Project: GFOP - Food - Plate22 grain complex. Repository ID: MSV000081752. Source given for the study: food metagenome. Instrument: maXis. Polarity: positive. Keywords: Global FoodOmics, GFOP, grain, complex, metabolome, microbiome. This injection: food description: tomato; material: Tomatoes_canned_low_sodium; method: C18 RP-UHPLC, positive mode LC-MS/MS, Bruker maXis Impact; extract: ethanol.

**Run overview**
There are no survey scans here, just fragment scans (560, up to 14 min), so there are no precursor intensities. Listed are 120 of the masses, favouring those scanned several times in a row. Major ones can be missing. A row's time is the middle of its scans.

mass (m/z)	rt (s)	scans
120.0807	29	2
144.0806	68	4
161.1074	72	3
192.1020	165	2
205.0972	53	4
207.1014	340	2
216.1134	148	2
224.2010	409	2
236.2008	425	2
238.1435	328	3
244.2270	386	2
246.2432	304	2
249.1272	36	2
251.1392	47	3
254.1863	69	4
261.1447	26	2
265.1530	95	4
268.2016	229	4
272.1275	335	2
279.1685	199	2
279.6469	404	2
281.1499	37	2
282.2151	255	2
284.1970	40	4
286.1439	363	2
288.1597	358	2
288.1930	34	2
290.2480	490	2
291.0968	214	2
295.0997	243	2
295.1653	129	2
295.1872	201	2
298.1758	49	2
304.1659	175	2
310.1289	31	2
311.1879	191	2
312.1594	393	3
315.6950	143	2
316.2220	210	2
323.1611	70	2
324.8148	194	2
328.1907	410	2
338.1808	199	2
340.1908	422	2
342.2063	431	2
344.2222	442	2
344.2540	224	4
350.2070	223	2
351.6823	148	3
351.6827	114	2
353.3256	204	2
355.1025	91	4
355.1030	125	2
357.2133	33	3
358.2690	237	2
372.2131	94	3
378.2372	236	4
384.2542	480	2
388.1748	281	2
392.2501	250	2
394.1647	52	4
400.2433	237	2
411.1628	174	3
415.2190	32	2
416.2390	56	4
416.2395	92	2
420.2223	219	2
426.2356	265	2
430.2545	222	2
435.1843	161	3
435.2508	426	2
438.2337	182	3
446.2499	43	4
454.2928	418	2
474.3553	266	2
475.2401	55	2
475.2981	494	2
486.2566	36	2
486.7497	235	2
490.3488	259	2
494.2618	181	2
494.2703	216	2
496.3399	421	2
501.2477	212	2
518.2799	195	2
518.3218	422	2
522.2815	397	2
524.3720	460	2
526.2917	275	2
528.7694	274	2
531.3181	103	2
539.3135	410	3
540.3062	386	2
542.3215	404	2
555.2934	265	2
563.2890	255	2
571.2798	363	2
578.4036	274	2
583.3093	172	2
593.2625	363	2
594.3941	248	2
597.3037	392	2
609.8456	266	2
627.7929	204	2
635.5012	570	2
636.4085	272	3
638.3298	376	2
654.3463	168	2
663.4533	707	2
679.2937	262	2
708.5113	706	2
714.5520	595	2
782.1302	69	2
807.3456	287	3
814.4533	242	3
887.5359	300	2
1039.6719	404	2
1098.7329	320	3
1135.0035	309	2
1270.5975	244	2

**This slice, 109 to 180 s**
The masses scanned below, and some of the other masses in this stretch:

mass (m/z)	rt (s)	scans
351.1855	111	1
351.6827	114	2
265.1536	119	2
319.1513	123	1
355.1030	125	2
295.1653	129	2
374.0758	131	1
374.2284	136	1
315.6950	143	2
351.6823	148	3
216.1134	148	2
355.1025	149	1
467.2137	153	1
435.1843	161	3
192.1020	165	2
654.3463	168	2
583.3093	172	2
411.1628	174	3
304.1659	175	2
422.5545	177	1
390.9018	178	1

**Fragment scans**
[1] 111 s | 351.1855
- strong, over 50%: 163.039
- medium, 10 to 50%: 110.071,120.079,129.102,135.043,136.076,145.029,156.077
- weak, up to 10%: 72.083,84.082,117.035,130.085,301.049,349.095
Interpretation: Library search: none. No confident formula. Low-mass fragments fit 136.076 C8H10NO+.

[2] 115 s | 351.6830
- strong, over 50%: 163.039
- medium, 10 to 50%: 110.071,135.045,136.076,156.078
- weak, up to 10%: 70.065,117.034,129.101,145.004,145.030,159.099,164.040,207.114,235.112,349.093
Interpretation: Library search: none. No confident formula. Low-mass fragments fit 136.076 C8H10NO+, 110.071 C5H8N3+.

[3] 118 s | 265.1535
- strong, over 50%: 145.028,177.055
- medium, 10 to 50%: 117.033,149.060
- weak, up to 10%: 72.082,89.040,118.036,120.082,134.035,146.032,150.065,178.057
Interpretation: Tentative composition C14H21N2O3+. A better scan would help confirm this. Estimated probability 0.71.
Peak formulas, by exact mass: 177.055: C10H9O3+ (loss of C4H12N2); 149.060: C9H9O2+; 145.028: C9H5O2+; 117.033: C8H5O+

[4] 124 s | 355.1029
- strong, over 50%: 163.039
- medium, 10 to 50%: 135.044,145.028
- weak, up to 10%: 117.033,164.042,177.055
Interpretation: Level 2: Chlorogenic Acid | C16H18O9 | [M+H]+ | O=C(C=Cc1ccc(O)c(O)c1)OC1CC(O)(C(=O)O)CC(O)C1O The isomer Cryptochlorogenic acid (O=C(C=Cc1ccc(O)c(O)c1)OC1C(O)CC(O)(C(=O)O)CC1O) fits about as well. Class: Organooxygen compounds.
Peak formulas, by exact mass: 163.039: C9H7O3+; 145.028: C9H5O2+; 135.044: C8H7O2+; 117.033: C8H5O+

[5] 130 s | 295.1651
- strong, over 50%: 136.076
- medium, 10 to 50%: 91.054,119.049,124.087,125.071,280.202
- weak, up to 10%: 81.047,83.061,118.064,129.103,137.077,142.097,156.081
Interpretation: H-Tyr-Leu-OH, CC(C)CC(NC(=O)C(N)Cc1ccc(O)cc1)C(=O)O or a close isomer (C15H22N2O4, [M+H]+). Estimated probability 0.91. Class: Carboxylic acids and derivatives.
Structure candidates for C15H22N2O4 [M+H]+, most likely first: H-Tyr-Leu-OH, CC(C)CC(NC(=O)C(N)Cc1ccc(O)cc1)C(=O)O, p=39%; H-Tyr-Ile-OH, CCC(C)C(NC(=O)C(N)Cc1ccc(O)cc1)C(=O)O, p=9%; other, p=52%
Peak formulas, by exact mass: 136.076: C8H10NO+; 125.071: C6H9N2O+; 119.049: C8H7O+; 91.054: C7H7+

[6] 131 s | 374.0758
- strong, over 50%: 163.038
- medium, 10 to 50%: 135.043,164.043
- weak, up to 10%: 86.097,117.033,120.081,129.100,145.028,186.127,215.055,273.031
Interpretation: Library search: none. Tentative formulas, best first: C13H17N3O8P+, score 0.29.

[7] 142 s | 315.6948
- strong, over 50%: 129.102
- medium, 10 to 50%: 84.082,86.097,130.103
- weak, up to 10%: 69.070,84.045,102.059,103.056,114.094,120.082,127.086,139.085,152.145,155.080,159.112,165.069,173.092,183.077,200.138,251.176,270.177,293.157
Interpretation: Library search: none. No confident formula. Low-mass fragments fit 86.097 C5H12N+.

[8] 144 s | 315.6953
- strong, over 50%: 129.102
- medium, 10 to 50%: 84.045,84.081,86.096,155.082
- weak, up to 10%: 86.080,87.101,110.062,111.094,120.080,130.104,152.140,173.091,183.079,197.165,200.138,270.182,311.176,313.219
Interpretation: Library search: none. No confident formula. Low-mass fragments fit 86.096 C5H12N+, 84.081 C5H10N+, 84.045 C4H6NO+.

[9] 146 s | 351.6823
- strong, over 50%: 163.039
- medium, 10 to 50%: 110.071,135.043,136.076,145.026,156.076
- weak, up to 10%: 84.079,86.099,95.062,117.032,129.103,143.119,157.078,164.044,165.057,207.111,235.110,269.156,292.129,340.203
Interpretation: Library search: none. No confident formula. Low-mass fragments fit 136.076 C8H10NO+.

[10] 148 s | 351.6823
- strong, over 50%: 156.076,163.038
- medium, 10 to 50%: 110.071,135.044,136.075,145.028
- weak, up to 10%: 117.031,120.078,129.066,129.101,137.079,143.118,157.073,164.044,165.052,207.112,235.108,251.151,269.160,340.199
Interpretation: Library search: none. No confident formula. Low-mass fragments fit 143.118 C7H15N2O+, 136.075 C8H10NO+, 110.071 C5H8N3+.

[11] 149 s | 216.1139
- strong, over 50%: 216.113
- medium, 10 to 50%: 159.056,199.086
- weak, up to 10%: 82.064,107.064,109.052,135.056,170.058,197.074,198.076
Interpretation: Tentative composition C12H14N3O+. Estimated probability 0.70.
Peak formulas, by exact mass: 216.113: C12H14N3O+ precursor; 199.086: C12H11N2O+ (loss of NH3); 159.056: C9H7N2O+ (loss of C3H7N); 135.056: C7H7N2O+ (loss of C5H7N); 109.052: C6H7NO+•

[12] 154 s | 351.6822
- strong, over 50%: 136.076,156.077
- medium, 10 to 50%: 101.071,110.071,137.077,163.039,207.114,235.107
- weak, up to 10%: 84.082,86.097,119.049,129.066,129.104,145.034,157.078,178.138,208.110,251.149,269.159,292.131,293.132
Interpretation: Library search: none. No confident formula. Low-mass fragments fit 136.076 C8H10NO+, 110.071 C5H8N3+, 101.071 C4H9N2O+, 86.097 C5H12N+.

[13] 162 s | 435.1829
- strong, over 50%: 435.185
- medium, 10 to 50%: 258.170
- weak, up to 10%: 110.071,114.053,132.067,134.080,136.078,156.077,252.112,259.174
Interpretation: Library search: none. No confident formula. Low-mass fragments fit 134.080 C5H12NO3+, 110.071 C5H8N3+.

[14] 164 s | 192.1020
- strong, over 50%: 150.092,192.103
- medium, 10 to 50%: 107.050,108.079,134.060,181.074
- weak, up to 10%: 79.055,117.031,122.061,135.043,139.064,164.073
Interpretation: Tentative composition C11H14NO2+. The call may need more than this one scan.

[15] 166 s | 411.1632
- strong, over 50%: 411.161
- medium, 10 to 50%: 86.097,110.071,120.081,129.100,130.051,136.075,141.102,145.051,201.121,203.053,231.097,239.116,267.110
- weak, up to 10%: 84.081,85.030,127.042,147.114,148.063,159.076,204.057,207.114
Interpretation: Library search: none. No confident formula. Low-mass fragments fit 159.076 C6H11N2O3+, 110.071 C5H8N3+, 84.081 C5H10N+.

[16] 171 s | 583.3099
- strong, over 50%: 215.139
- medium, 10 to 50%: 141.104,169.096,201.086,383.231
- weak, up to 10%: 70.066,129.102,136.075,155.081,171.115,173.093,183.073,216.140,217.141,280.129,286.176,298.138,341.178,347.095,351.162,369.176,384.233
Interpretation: C26H43N6O9+; most likely C26H42N6O9 as [M+H]+. No structure assigned. Estimated probability 0.81. Class: Polypeptides.
Peak formulas, by exact mass: 369.176: C16H25N4O6+; 286.176: C13H24N3O4+; 280.129: C13H18N3O4+; 215.139: C10H19N2O3+; 201.086: C8H13N2O4+; 169.096: C8H13N2O2+

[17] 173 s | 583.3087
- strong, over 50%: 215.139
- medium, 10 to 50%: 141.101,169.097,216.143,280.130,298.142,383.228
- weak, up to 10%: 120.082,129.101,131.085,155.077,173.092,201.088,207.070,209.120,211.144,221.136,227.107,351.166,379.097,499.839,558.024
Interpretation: Tentative composition C26H43N6O9+. Estimated probability 0.52.
Structure candidates, most likely first: CC(NC(=O)C(C)NC(=O)C1CCCN1)C(=O)NC(CCC(=O)O)C(=O)N1CCCC1C(=O)NC(C(=O)O)C(C)C as [M+H]+, p=6%; CCC(C)C(NC(=O)C1CCCN1C(=O)C1CCCN1C(=O)C(C)N)C(=O)NC(CCC(=O)O)C(=O)NCC(=O)O as [M+H]+, p=4%; CC(=O)NC(CCCCN)C(=O)NC(CC(=O)O)C(=O)NC(C(=O)NC(Cc1ccc(O)cc1)C(=O)O)C(C)C as [M+NH4]+, p=3%; other, p=87%
Peak formulas, by exact mass: 298.142: C18H20NO3+; 280.130: C13H18N3O4+; 227.107: C15H15O2+; 215.139: C10H19N2O3+; 211.144: C11H19N2O2+; 201.088: C9H9N6+; 173.092: C7H13N2O3+; 169.097: C8H13N2O2+; 131.085: C10H11+

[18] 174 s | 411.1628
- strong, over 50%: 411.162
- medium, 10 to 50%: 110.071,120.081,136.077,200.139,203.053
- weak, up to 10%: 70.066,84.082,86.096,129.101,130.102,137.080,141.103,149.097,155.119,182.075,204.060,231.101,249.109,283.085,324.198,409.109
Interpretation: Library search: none. No confident formula. Low-mass fragments fit 110.071 C5H8N3+, 86.096 C5H12N+.

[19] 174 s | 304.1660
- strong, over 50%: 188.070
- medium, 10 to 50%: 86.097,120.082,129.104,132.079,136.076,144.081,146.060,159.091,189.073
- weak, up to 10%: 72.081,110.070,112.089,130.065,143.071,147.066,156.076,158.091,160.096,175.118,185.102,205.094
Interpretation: [M+H]+ of C16H21N3O3; a weak lead is Val-trp, CC(C)C(N)C(=O)NC(Cc1c[nH]c2ccccc12)C(=O)O or something close to it. Estimated probability 0.60. Class: Carboxylic acids and derivatives.
Peak formulas, by exact mass: 188.070: C11H10NO2+; 159.091: C10H11N2+; 156.076: C6H10N3O2+; 146.060: C9H8NO+; 144.081: C10H10N+; 136.076: C8H10NO+; 130.065: C9H8N+; 86.097: C5H12N+; 72.081: C4H10N+

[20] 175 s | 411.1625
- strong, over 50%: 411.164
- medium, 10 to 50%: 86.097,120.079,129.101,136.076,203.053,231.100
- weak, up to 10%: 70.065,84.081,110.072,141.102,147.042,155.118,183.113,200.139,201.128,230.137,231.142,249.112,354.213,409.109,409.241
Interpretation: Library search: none. No confident formula. Neutral losses: C6H12O6 to 231.100. Low-mass fragments fit 155.118 C8H15N2O+, 136.076 C8H10NO+, 86.097 C5H12N+, 84.081 C5H10N+, 70.065 C4H8N+.

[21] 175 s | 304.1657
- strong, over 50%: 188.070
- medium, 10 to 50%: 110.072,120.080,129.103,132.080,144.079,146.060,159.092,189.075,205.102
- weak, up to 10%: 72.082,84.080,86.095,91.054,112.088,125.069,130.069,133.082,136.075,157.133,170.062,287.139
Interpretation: [M+H]+ of C16H21N3O3; a weak lead is Val-trp, CC(C)C(N)C(=O)NC(Cc1c[nH]c2ccccc12)C(=O)O or something close to it. Estimated probability 0.60. Class: Carboxylic acids and derivatives.
Peak formulas, by exact mass: 287.139: C16H19N2O3+ (loss of NH3); 188.070: C11H10NO2+; 159.092: C10H11N2+; 146.060: C9H8NO+; 136.075: C8H10NO+; 132.080: C9H10N+; 110.072: C5H8N3+; 91.054: C7H7+; 72.082: C4H10N+

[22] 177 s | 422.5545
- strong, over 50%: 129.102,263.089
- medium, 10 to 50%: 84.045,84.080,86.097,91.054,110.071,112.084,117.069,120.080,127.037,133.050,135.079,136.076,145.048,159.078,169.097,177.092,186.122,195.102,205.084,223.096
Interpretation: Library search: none. No confident formula. Low-mass fragments fit 169.097 C8H13N2O2+, 136.076 C8H10NO+, 110.071 C5H8N3+, 91.054 C7H7+, 86.097 C5H12N+, 84.080 C5H10N+, 84.045 C4H6NO+.

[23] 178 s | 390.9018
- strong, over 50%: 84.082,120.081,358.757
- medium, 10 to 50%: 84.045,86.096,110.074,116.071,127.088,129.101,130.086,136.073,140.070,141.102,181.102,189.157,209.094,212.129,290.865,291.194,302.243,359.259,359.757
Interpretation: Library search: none. No confident formula. Low-mass fragments fit 116.071 C5H10NO2+, 86.096 C5H12N+.

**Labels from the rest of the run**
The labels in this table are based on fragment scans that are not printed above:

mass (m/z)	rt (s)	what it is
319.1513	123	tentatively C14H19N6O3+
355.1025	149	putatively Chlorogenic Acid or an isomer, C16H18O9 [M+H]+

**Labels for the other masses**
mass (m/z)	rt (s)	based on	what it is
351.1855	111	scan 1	unknown
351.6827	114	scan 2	unknown
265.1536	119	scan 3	tentatively C14H21N2O3+
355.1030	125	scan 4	putatively Chlorogenic Acid or an isomer, C16H18O9 [M+H]+
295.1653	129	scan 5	H-Tyr-Leu-OH or an isomer, C15H22N2O4 [M+H]+
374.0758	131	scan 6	unknown
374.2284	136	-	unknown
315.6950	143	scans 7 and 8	unknown
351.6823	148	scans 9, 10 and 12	unknown
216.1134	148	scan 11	tentatively C12H14N3O+
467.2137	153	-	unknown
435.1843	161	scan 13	unknown
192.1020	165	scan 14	tentatively C11H14NO2+
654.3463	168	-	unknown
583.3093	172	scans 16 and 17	probably C26H42N6O9 [M+H]+
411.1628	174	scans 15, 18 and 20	unknown
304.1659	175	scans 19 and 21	tentatively Val-trp or an isomer, C16H21N3O3 [M+H]+
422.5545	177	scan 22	unknown
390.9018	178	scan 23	unknown